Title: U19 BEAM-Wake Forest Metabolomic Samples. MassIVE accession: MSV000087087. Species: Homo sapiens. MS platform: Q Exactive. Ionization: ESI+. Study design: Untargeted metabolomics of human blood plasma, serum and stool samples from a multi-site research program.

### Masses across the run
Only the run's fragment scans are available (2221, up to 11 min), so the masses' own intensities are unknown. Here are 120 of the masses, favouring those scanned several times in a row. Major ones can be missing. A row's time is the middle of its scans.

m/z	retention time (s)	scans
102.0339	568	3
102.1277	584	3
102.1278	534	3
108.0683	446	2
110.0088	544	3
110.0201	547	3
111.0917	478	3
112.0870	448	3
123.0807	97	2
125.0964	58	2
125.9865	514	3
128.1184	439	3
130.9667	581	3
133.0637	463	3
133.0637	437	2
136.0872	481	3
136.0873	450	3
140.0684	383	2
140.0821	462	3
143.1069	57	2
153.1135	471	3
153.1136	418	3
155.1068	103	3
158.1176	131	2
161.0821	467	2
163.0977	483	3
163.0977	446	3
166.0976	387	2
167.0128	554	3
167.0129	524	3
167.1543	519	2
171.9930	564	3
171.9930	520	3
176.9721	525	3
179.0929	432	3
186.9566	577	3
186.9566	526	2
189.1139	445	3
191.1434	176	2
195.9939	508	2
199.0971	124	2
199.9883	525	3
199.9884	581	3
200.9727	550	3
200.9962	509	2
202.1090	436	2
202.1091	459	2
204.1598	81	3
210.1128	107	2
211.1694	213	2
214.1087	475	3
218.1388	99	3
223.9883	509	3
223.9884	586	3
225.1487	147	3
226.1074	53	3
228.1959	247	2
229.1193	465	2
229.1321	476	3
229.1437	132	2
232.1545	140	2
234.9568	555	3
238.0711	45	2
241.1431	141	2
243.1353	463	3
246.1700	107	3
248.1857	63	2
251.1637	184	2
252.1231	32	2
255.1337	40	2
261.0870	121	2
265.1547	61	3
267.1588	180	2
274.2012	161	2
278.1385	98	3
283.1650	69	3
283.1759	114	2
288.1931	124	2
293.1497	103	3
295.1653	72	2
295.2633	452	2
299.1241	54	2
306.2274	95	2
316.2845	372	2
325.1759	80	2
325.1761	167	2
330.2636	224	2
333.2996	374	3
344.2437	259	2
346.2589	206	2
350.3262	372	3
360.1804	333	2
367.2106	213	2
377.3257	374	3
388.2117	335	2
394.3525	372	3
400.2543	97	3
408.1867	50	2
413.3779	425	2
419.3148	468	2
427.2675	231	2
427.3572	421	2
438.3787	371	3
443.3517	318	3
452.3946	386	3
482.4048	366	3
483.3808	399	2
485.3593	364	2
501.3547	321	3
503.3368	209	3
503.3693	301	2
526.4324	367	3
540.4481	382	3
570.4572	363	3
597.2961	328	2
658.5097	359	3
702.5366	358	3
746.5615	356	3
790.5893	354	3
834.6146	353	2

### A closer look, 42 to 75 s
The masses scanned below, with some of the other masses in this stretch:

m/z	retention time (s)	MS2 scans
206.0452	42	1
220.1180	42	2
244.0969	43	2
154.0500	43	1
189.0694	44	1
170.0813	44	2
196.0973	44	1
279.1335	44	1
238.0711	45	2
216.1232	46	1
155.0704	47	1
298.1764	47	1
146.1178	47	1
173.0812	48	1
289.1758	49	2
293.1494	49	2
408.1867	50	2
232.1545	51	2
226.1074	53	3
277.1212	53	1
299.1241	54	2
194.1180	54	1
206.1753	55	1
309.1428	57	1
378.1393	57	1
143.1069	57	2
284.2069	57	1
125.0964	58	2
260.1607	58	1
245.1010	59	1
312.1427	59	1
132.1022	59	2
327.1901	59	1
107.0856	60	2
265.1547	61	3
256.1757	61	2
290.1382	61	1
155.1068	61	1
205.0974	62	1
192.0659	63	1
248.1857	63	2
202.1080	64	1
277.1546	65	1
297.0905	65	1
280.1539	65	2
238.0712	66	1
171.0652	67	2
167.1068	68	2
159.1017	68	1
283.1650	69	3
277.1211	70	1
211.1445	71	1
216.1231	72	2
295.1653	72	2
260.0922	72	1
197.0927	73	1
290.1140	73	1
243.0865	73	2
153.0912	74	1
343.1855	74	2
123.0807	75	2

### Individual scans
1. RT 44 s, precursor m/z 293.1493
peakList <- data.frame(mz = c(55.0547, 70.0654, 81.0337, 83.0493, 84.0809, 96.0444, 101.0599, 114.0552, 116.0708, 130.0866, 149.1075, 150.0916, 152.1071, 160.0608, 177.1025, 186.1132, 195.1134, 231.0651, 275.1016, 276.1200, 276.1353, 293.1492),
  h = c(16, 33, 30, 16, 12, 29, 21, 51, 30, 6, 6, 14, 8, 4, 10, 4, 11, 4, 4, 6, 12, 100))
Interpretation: Ion formula probably C15H21N2O4+. Another ion of the same compound would help confirm this. Confidence 0.61.
Assigned peaks: 293.1492 C15H21N2O4+ precursor; 195.1134 C10H15N2O2+ (loss of C5H6O2); 186.1132 C9H16NO3+; 177.1025 C10H13N2O+; 160.0608 C6H10NO4+; 152.1071 C9H14NO+; 150.0916 C9H12NO+; 149.1075 C9H13N2+; 130.0866 C6H12NO2+; 116.0708 C5H10NO2+; 114.0552 C5H8NO2+; 101.0599 C5H9O2+; 96.0444 C5H6NO+; 84.0809 C5H10N+; 83.0493 C5H7O+; 81.0337 C5H5O+; 70.0654 C4H8N+; 55.0547 C4H7+

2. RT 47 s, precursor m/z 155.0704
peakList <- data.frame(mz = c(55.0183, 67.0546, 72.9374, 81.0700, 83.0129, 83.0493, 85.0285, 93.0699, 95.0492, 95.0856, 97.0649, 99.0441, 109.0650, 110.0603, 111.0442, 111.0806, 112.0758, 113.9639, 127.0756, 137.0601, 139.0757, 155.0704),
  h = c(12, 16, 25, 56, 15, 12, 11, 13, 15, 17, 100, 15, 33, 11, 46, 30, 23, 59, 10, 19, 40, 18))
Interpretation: Ion formula C8H11O3+; adduct and structure open. Confidence 1.00.
Assigned peaks: 155.0704 C8H11O3+ precursor; 137.0601 C8H9O2+ (loss of H2O); 127.0756 C7H11O2+ (loss of CO); 111.0806 C7H11O+ (loss of CO2); 111.0442 C6H7O2+ (loss of C2H4O); 109.0650 C7H9O+ (loss of CH2O2); 99.0441 C5H7O2+ (loss of C3H4O); 97.0649 C6H9O+ (loss of C2H2O2); 95.0492 C6H7O+ (loss of C2H4O2); 93.0699 C7H9+ (loss of CH2O3); 85.0285 C4H5O2+ (loss of C4H6O); 83.0493 C5H7O+ (loss of C3H4O2); 83.0129 C4H3O2+ (loss of C4H8O); 81.0700 C6H9+ (loss of C2H2O3); 67.0546 C5H7+ (loss of C3H4O3); 55.0183 C3H3O+

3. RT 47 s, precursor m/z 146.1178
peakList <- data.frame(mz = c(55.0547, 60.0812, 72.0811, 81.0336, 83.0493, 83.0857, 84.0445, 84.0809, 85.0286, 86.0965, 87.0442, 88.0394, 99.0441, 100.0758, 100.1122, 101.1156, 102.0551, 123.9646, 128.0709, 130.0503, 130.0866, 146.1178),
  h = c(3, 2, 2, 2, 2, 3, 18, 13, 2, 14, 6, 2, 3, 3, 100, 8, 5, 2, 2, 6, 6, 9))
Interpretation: Ion formula C7H16NO2+; adduct and structure open. Confidence 1.00. Likely class: Carboxylic acids and derivatives.
Assigned peaks: 146.1178 C7H16NO2+ precursor; 130.0866 C6H12NO2+ (loss of CH4); 102.0551 C4H8NO2+ (loss of C3H8); 100.1122 C6H14N+ (loss of CH2O2); 87.0442 C4H7O2+ (loss of C3H9N); 86.0965 C5H12N+ (loss of C2H4O2); 84.0809 C5H10N+ (loss of C2H6O2); 84.0445 C4H6NO+

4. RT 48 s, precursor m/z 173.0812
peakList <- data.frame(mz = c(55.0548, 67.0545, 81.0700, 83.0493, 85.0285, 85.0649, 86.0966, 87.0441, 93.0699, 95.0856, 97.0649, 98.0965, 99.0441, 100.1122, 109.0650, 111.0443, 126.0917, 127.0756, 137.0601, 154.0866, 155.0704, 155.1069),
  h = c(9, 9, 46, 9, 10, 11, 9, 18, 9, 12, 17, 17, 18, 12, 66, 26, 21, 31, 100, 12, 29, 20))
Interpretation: Ion formula C8H13O4+; adduct and structure open. Confidence 0.99.
Assigned peaks: 155.0704 C8H11O3+ (loss of H2O); 137.0601 C8H9O2+ (loss of 2 H2O); 127.0756 C7H11O2+ (loss of CH2O2); 111.0443 C6H7O2+ (loss of C2H6O2); 109.0650 C7H9O+ (loss of CH2O2 + H2O); 99.0441 C5H7O2+ (loss of C3H6O2); 97.0649 C6H9O+ (loss of C2H4O3); 95.0856 C7H11+ (loss of CH2O4); 93.0699 C7H9+ (loss of CH4O4); 87.0441 C4H7O2+ (loss of C4H6O2); 85.0649 C5H9O+ (loss of C3H4O3); 85.0285 C4H5O2+ (loss of C4H8O2); 83.0493 C5H7O+ (loss of C3H6O3); 81.0700 C6H9+ (loss of C2H4O4); 67.0545 C5H7+; 55.0548 C4H7+

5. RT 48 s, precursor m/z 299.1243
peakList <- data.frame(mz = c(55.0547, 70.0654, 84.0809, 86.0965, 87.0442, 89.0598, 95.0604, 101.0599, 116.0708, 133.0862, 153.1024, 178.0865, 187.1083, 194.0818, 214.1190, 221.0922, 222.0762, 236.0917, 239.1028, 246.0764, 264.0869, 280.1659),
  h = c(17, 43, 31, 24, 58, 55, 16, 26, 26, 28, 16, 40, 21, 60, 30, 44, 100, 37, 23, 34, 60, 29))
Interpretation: Ion formula C13H19N2O6+; adduct and structure open. Confidence 0.99.
Assigned peaks: 264.0869 C13H14NO5+ (loss of H2O + NH3); 246.0764 C13H12NO4+ (loss of 2 H2O + NH3); 239.1028 C11H15N2O4+ (loss of C2H4O2); 236.0917 C12H14NO4+ (loss of CH5NO2); 222.0762 C11H12NO4+ (loss of C2H7NO2); 221.0922 C11H13N2O3+ (loss of C2H6O3); 194.0818 C10H12NO3+; 187.1083 C8H15N2O3+; 178.0865 C10H12NO2+; 153.1024 C8H13N2O+; 133.0862 C6H13O3+; 116.0708 C5H10NO2+; 101.0599 C5H9O2+; 95.0604 C5H7N2+; 89.0598 C4H9O2+; 87.0442 C4H7O2+; 86.0965 C5H12N+; 84.0809 C5H10N+; 70.0654 C4H8N+; 55.0547 C4H7+
Possible structures for C13H15NO6 [M+NH4]+ (probability): O=C(O)CCc1cc(O)c2n(c1=O)C(C(=O)O)CCC2 (0.11); other (0.89)

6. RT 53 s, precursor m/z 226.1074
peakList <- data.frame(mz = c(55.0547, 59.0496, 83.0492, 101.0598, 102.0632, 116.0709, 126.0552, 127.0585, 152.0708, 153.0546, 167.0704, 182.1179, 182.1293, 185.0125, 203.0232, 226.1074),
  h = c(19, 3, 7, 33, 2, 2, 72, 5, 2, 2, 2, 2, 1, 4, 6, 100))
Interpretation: Likely formula C11H15NO4 ([M+H]+, ion C11H16NO4+). Confidence 0.92.
Assigned peaks: 226.1074 C11H16NO4+ precursor; 126.0552 C6H8NO2+; 101.0598 C5H9O2+; 83.0492 C5H7O+; 59.0496 C3H7O+; 55.0547 C4H7+
Possible structures for C11H15NO4 [M+H]+ (probability): 5-(3-hydroxy-2-methyl-4-oxo-1-pyridinyl)pentanoic acid, Cc1c(O)c(=O)ccn1CCCCC(=O)O (0.17); Cc1cc(O)cc(=O)n1CCCCC(=O)O (in silico) (0.06); other (0.77)

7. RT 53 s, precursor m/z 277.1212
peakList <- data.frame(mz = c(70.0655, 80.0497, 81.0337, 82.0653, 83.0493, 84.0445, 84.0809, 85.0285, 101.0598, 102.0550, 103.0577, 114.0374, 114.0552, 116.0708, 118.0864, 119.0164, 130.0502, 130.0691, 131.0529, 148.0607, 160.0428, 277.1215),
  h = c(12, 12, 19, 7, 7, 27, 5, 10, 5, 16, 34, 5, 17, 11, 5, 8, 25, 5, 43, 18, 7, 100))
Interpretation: Ion formula probably C11H21N2O4S+. Another ion of the same compound would help confirm this. Confidence 0.55.
Assigned peaks: 277.1215 C11H21N2O4S+ precursor; 160.0428 C6H10NO2S+; 148.0607 C5H10NO4+; 131.0529 C6H11OS+; 130.0691 C6H12NS+; 130.0502 C5H8NO3+; 119.0164 C4H7O2S+; 118.0864 C5H12NO2+; 116.0708 C5H10NO2+; 114.0552 C5H8NO2+; 114.0374 C5H8NS+; 103.0577 C5H11S+; 102.0550 C4H8NO2+; 101.0598 C5H9O2+; 85.0285 C4H5O2+; 84.0809 C5H10N+; 84.0445 C4H6NO+; 83.0493 C5H7O+; 82.0653 C5H8N+; 81.0337 C5H5O+; 80.0497 C5H6N+; 70.0655 C4H8N+

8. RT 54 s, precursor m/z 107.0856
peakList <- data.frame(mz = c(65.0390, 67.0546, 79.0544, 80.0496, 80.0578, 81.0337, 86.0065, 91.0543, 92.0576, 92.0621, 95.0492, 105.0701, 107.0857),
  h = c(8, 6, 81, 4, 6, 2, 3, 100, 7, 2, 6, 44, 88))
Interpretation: Ion formula C8H11+; adduct and structure open. Confidence 1.00.
Assigned peaks: 107.0857 C8H11+ precursor; 91.0543 C7H7+ (loss of CH4); 79.0544 C6H7+ (loss of C2H4); 67.0546 C5H7+ (loss of C3H4); 65.0390 C5H5+ (loss of C3H6)
Possible structures for C8H12O [M+H-H2O]+ (probability): 2,5-dimethylcyclohexa-2,4-dien-1-ol, CC1=CC=C(C)C(O)C1 (0.07); 1,5-dimethylcyclohexa-2,4-dien-1-ol, CC1=CC=CC(C)(O)C1 (0.06); 1,4-dimethylcyclohexa-2,4-dien-1-ol, CC1=CCC(C)(O)C=C1 (0.05); other (0.82)

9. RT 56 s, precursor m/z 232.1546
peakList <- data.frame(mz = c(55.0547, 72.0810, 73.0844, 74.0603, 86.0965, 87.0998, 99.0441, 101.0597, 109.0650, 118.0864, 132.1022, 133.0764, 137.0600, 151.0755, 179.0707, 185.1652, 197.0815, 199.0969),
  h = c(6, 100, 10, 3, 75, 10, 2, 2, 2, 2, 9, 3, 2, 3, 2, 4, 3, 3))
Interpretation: Ion formula C11H22NO4+; adduct and structure open. Confidence 1.00. Likely class: Carboxylic acids and derivatives.
Assigned peaks: 132.1022 C6H14NO2+; 86.0965 C5H12N+; 72.0810 C4H10N+; 55.0547 C4H7+

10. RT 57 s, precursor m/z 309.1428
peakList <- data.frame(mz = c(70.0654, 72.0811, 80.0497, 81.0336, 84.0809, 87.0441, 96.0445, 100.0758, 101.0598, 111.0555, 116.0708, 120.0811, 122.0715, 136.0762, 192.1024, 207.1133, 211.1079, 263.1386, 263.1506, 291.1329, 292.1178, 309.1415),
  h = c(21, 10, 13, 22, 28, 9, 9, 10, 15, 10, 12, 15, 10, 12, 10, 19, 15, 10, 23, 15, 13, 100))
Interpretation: Neutral losses: H2O to 291.1329, CH2O2 to 263.1386. Low-mass fragments fit 136.0762 C8H10NO+, 122.0715 C6H8N3+, 120.0811 C8H10N+, 116.0708 C5H10NO2+, 111.0555 C5H7N2O+, 101.0598 C5H9O2+, 100.0758 C5H10NO+, 96.0445 C5H6NO+, 87.0441 C4H7O2+, 84.0809 C5H10N+, 81.0336 C5H5O+, 80.0497 C5H6N+, 72.0811 C4H10N+, 70.0654 C4H8N+.

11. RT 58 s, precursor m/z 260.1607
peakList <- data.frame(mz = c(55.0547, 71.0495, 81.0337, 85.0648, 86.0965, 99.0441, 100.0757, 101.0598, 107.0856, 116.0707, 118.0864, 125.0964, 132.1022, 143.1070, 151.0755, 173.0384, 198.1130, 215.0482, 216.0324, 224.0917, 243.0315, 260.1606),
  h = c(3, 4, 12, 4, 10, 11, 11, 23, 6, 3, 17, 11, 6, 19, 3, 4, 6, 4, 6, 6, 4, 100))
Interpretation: Likely formula C11H21N3O4 ([M+H]+, ion C11H22N3O4+). Confidence 0.75.
Assigned peaks: 260.1606 C11H22N3O4+ precursor; 198.1130 C10H16NO3+ (loss of CH6N2O); 151.0755 C9H11O2+; 143.1070 C8H15O2+; 132.1022 C6H14NO2+; 125.0964 C8H13O+; 118.0864 C5H12NO2+; 116.0707 C5H10NO2+; 107.0856 C8H11+; 101.0598 C5H9O2+; 100.0757 C5H10NO+; 99.0441 C5H7O2+; 86.0965 C5H12N+; 85.0648 C5H9O+; 81.0337 C5H5O+; 71.0495 C4H7O+; 55.0547 C4H7+

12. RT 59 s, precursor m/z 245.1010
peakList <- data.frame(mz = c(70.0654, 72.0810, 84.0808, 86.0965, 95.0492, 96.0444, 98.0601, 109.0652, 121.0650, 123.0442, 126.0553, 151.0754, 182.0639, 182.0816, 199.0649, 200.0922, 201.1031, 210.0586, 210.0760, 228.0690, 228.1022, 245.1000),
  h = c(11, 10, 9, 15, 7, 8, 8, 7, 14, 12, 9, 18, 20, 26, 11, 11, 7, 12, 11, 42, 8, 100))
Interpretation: Low-mass fragments fit 126.0553 C6H8NO2+, 123.0442 C7H7O2+, 121.0650 C8H9O+, 109.0652 C7H9O+, 98.0601 C5H8NO+, 96.0444 C5H6NO+, 95.0492 C6H7O+, 86.0965 C5H12N+, 84.0808 C5H10N+, 72.0810 C4H10N+, 70.0654 C4H8N+.

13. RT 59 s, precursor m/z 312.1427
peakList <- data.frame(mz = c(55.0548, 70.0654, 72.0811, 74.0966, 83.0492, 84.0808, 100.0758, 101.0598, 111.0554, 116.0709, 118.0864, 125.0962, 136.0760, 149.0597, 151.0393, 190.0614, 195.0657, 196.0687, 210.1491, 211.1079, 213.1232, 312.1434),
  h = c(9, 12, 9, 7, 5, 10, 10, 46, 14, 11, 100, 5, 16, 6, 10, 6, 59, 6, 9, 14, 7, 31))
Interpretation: Low-mass fragments fit 136.0760 C8H10NO+, 125.0962 C8H13O+, 118.0864 C5H12NO2+, 116.0709 C5H10NO2+, 111.0554 C5H7N2O+, 101.0598 C5H9O2+, 100.0758 C5H10NO+, 84.0808 C5H10N+, 83.0492 C5H7O+, 74.0966 C4H12N+, 72.0811 C4H10N+, 70.0654 C4H8N+, 55.0548 C4H7+.

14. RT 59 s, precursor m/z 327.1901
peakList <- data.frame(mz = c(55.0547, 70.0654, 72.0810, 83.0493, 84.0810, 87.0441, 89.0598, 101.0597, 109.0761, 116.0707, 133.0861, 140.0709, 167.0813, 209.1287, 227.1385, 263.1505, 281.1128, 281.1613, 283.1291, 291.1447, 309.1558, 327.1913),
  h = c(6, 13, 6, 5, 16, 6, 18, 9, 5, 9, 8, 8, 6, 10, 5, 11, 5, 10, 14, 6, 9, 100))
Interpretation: Ion formula probably C16H27N2O5+. A better scan would help confirm this. Confidence 0.70.
Assigned peaks: 327.1913 C16H27N2O5+ precursor; 283.1291 C13H19N2O5+ (loss of C3H8); 227.1385 C11H19N2O3+; 209.1287 C11H17N2O2+; 167.0813 C8H11N2O2+; 140.0709 C7H10NO2+; 133.0861 C6H13O3+; 116.0707 C5H10NO2+; 109.0761 C6H9N2+; 101.0597 C5H9O2+; 89.0598 C4H9O2+; 87.0441 C4H7O2+; 84.0810 C5H10N+; 83.0493 C5H7O+; 72.0810 C4H10N+; 70.0654 C4H8N+; 55.0547 C4H7+
Possible structures for C16H26N2O5 [M+H]+ (probability): CC(C)(C)OC(=O)N1CCCC(C(=O)N2CCCC2C(=O)O)C1 (0.27); other (0.73)

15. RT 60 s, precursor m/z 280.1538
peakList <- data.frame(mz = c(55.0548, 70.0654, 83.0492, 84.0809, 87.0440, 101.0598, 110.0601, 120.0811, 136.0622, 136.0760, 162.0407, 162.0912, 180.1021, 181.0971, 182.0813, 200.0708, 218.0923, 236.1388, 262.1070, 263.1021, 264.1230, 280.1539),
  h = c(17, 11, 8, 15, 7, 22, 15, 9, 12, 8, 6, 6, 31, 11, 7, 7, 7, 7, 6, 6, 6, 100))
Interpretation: Ion formula probably C15H22NO4+. A better scan would help confirm this. Confidence 0.72.
Assigned peaks: 280.1539 C15H22NO4+ precursor; 264.1230 C14H18NO4+ (loss of CH4); 200.0708 C12H10NO2+; 182.0813 C9H12NO3+ (loss of C6H10O); 180.1021 C10H14NO2+; 162.0912 C10H12NO+; 136.0760 C8H10NO+; 120.0811 C8H10N+; 110.0601 C6H8NO+; 101.0598 C5H9O2+; 87.0440 C4H7O2+; 84.0809 C5H10N+; 83.0492 C5H7O+; 70.0654 C4H8N+; 55.0548 C4H7+

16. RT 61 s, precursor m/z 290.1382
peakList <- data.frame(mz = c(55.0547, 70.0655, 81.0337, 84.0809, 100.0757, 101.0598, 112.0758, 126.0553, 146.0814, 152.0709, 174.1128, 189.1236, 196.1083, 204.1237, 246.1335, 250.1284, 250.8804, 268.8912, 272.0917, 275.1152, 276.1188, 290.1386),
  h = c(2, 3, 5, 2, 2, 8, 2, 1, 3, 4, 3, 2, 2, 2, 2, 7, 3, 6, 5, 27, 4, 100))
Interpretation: Likely formula C16H19NO4 ([M+H]+, ion C16H20NO4+). A better scan would help confirm this. Confidence 0.70.
Assigned peaks: 290.1386 C16H20NO4+ precursor; 275.1152 C15H17NO4+•; 174.1128 C8H16NO3+; 152.0709 C8H10NO2+; 146.0814 C6H12NO3+; 126.0553 C6H8NO2+; 112.0758 C6H10NO+; 101.0598 C5H9O2+; 100.0757 C5H10NO+; 84.0809 C5H10N+; 81.0337 C5H5O+; 70.0655 C4H8N+; 55.0547 C4H7+

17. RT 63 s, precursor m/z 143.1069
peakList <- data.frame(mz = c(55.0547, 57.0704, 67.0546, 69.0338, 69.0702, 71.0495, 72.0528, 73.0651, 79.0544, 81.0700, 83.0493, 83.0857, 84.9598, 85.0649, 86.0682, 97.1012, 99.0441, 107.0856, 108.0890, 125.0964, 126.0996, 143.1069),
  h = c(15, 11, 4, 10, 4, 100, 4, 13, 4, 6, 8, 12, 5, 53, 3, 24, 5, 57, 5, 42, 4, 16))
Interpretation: Ion formula C8H15O2+; adduct and structure open. Confidence 1.00.
Assigned peaks: 143.1069 C8H15O2+ precursor; 125.0964 C8H13O+ (loss of H2O); 107.0856 C8H11+ (loss of 2 H2O); 99.0441 C5H7O2+ (loss of C3H8); 97.1012 C7H13+ (loss of CH2O2); 85.0649 C5H9O+ (loss of C3H6O); 83.0857 C6H11+ (loss of C2H4O2); 83.0493 C5H7O+ (loss of C3H8O); 81.0700 C6H9+ (loss of C2H6O2); 79.0544 C6H7+; 73.0651 C4H9O+ (loss of C4H6O); 71.0495 C4H7O+ (loss of C4H8O); 69.0338 C4H5O+ (loss of C4H10O); 67.0546 C5H7+ (loss of C3H8O2); 57.0704 C4H9+ (loss of C4H6O2); 55.0547 C4H7+ (loss of C4H8O2)

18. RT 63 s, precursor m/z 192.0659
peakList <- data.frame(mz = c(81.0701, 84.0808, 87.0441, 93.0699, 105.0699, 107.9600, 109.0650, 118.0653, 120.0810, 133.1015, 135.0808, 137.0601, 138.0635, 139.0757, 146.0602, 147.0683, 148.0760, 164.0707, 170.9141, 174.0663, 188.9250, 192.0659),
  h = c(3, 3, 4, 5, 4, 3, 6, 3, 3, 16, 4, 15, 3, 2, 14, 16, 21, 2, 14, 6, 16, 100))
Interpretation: Ion formula probably C10H10NO3+. May be an in-source fragment. Confidence 0.78.
Assigned peaks: 192.0659 C10H10NO3+ precursor; 164.0707 C9H10NO2+ (loss of CO); 148.0760 C9H10NO+ (loss of CO2); 147.0683 C9H9NO+•; 146.0602 C9H8NO+ (loss of CH2O2); 137.0601 C8H9O2+ (loss of C2HNO); 120.0810 C8H10N+ (loss of C2O3); 118.0653 C8H8N+ (loss of C2H2O3); 109.0650 C7H9O+ (loss of C3HNO2); 105.0699 C8H9+ (loss of C2HNO3); 93.0699 C7H9+ (loss of C3HNO3); 87.0441 C4H7O2+

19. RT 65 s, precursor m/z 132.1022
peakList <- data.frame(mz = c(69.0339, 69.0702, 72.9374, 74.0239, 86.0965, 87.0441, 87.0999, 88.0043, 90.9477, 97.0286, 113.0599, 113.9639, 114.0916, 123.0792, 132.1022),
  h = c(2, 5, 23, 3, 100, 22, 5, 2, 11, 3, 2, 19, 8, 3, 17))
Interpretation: Likely formula C6H13NO2 ([M+H]+, ion C6H14NO2+). Confidence 0.97. Likely class: Carboxylic acids and derivatives.
Assigned peaks: 132.1022 C6H14NO2+ precursor; 114.0916 C6H12NO+ (loss of H2O); 87.0441 C4H7O2+ (loss of C2H7N); 86.0965 C5H12N+ (loss of CH2O2); 69.0702 C5H9+ (loss of CH5NO2)
Possible structures for C6H13NO2 [M+H]+ (probability): Leucine, CC(C)CC(N)C(=O)O (0.22); Isoleucine, CCC(C)C(N)C(=O)O (0.12); Norleucine, CCCCC(N)C(=O)O (0.05); other (0.61)

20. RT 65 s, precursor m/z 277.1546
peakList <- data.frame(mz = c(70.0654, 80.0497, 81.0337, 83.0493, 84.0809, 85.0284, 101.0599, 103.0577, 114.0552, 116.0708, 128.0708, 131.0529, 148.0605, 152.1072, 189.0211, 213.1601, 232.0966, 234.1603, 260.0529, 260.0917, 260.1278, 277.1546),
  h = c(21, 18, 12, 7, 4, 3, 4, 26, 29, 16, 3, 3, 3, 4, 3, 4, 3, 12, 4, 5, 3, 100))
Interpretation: Ion formula probably C15H21N2O3+. A better scan would help confirm this. Confidence 0.79.
Assigned peaks: 277.1546 C15H21N2O3+ precursor; 260.1278 C15H18NO3+ (loss of NH3); 232.0966 C13H14NO3+ (loss of C2H7N); 152.1072 C9H14NO+; 128.0708 C6H10NO2+; 116.0708 C5H10NO2+; 114.0552 C5H8NO2+; 101.0599 C5H9O2+; 85.0284 C4H5O2+; 84.0809 C5H10N+; 83.0493 C5H7O+; 81.0337 C5H5O+; 80.0497 C5H6N+; 70.0654 C4H8N+

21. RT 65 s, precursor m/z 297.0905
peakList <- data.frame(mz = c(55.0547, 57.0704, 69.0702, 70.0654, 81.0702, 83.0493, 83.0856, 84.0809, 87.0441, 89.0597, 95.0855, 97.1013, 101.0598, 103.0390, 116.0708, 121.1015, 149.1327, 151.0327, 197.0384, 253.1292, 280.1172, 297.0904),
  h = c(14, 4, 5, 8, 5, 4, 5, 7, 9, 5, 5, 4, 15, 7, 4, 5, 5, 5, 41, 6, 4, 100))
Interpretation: Neutral losses: C6H10O4 to 151.0327. Ranked ion formulas (unconfirmed): C13H17N2O4S+, score 0.69. If right, neutral C13H16N2O4S, [M+H]+. Under C13H17N2O4S+: assigned ions: 197.0384 C8H9N2O2S+, 151.0327 C7H7N2S+, 149.1327 C11H17+, 121.1015 C9H13+, 116.0708 C5H10NO2+, 103.0390 C4H7O3+, 101.0598 C5H9O2+, 97.1013 C7H13+, 95.0855 C7H11+, 89.0597 C4H9O2+, 87.0441 C4H7O2+, 84.0809 C5H10N+, 83.0856 C6H11+, 83.0493 C5H7O+, 81.0702 C6H9+, 70.0654 C4H8N+, 69.0702 C5H9+, 57.0704 C4H9+, 55.0547 C4H7+.

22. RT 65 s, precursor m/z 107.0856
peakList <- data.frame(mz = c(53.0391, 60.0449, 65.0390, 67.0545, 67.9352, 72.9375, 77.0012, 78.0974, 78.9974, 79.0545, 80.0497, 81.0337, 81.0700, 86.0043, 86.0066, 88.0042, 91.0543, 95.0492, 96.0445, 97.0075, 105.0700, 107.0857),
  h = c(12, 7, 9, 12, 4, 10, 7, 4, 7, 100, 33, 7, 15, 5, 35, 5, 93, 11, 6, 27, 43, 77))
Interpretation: Ion formula C8H11+; adduct and structure open. A better scan would help confirm this. Confidence 0.97.
Assigned peaks: 107.0857 C8H11+ precursor; 91.0543 C7H7+ (loss of CH4); 81.0700 C6H9+ (loss of C2H2); 79.0545 C6H7+ (loss of C2H4); 67.0545 C5H7+ (loss of C3H4); 65.0390 C5H5+ (loss of C3H6); 53.0391 C4H5+ (loss of C4H6)

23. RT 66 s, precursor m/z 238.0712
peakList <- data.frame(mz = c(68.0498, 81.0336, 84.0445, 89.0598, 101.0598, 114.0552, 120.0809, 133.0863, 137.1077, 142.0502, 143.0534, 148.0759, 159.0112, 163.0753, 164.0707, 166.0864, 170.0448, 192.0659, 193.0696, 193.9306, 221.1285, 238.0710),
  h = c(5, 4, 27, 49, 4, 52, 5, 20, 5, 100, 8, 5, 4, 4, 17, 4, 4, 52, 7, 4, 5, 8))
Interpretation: Likely formula C11H11NO5 ([M+H]+, ion C11H12NO5+). Confidence 0.93. Likely class: Carboxylic acids and derivatives.
Assigned peaks: 238.0710 C11H12NO5+ precursor; 192.0659 C10H10NO3+ (loss of CH2O2); 170.0448 C7H8NO4+ (loss of C4H4O); 166.0864 C9H12NO2+ (loss of C2O3); 164.0707 C9H10NO2+ (loss of C2H2O3); 148.0759 C9H10NO+ (loss of C2H2O4); 142.0502 C6H8NO3+ (loss of C5H4O2); 120.0809 C8H10N+; 114.0552 C5H8NO2+; 101.0598 C5H9O2+; 84.0445 C4H6NO+; 68.0498 C4H6N+
Possible structures for C11H11NO5 [M+H]+ (probability): O=C(CN1C(=O)CCC1C(=O)O)c1ccco1 (0.48); other (0.52)

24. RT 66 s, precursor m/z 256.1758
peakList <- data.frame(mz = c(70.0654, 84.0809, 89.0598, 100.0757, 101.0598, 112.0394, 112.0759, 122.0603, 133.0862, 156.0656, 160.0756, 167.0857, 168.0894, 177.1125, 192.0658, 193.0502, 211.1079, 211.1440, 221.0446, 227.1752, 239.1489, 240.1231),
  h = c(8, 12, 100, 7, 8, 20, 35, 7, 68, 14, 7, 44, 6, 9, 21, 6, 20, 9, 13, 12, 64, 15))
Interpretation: Ion formula C10H26NO6+; adduct and structure open. Confidence 0.99.
Assigned peaks: 239.1489 C10H23O6+ (loss of NH3); 177.1125 C8H17O4+; 133.0862 C6H13O3+; 101.0598 C5H9O2+; 89.0598 C4H9O2+

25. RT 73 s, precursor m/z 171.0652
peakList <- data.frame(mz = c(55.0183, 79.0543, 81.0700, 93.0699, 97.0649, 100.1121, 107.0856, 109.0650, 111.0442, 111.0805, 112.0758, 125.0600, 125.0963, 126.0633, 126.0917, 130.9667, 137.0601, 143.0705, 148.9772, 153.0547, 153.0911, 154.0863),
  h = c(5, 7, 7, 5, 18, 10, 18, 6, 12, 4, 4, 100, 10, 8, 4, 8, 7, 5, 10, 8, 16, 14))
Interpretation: Likely formula C8H10O4 ([M+H]+, ion C8H11O4+). Confidence 0.93.
Assigned peaks: 153.0547 C8H9O3+ (loss of H2O); 143.0705 C7H11O3+ (loss of CO); 125.0600 C7H9O2+ (loss of CH2O2); 111.0442 C6H7O2+ (loss of C2H4O2); 109.0650 C7H9O+ (loss of CH2O3); 97.0649 C6H9O+ (loss of C2H2O3); 93.0699 C7H9+ (loss of CH2O4); 81.0700 C6H9+ (loss of C2H2O4); 79.0543 C6H7+ (loss of C2H4O4); 55.0183 C3H3O+

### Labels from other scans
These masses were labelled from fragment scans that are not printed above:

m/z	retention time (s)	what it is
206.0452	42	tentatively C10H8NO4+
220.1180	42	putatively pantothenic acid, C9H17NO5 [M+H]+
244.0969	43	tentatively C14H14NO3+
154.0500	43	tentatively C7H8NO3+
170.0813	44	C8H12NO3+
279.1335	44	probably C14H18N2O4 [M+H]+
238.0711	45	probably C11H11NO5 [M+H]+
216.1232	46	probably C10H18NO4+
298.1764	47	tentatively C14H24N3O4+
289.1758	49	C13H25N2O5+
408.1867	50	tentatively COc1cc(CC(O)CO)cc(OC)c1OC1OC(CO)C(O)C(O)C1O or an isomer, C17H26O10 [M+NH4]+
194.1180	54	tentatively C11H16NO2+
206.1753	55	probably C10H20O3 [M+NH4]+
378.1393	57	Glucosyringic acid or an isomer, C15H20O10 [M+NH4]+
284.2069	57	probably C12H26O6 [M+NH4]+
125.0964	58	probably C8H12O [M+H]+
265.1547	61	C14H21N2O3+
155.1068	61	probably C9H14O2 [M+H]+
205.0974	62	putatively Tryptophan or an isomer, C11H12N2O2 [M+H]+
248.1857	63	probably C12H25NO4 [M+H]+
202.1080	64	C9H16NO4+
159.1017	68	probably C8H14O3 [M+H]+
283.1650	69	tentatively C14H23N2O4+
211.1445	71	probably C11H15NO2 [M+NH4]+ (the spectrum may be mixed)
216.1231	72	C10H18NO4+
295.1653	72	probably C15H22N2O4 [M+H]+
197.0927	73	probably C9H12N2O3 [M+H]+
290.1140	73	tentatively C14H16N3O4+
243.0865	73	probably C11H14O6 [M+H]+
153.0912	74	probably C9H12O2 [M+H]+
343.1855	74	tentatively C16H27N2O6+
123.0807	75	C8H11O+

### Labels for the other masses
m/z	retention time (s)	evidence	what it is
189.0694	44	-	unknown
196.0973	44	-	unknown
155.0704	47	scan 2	C8H11O3+
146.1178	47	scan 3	C7H16NO2+
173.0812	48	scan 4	C8H13O4+
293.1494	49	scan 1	tentatively C15H21N2O4+
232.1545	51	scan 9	C11H22NO4+
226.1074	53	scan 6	probably C11H15NO4 [M+H]+
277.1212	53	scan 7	tentatively C11H21N2O4S+
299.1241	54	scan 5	C13H19N2O6+
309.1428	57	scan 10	unknown
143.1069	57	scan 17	C8H15O2+
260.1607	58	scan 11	probably C11H21N3O4 [M+H]+
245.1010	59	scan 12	unknown
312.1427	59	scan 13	unknown
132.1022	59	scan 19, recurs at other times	probably C6H13NO2 [M+H]+ (perhaps background, or a peak's tail)
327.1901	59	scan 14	tentatively C16H27N2O5+
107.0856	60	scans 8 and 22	C8H11+
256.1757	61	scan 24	C10H26NO6+
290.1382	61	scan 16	probably C16H19NO4 [M+H]+
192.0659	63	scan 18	tentatively C10H10NO3+
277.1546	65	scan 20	tentatively C15H21N2O3+
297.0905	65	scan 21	unknown
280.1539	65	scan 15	tentatively C15H22NO4+
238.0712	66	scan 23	probably C11H11NO5 [M+H]+
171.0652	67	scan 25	probably C8H10O4 [M+H]+
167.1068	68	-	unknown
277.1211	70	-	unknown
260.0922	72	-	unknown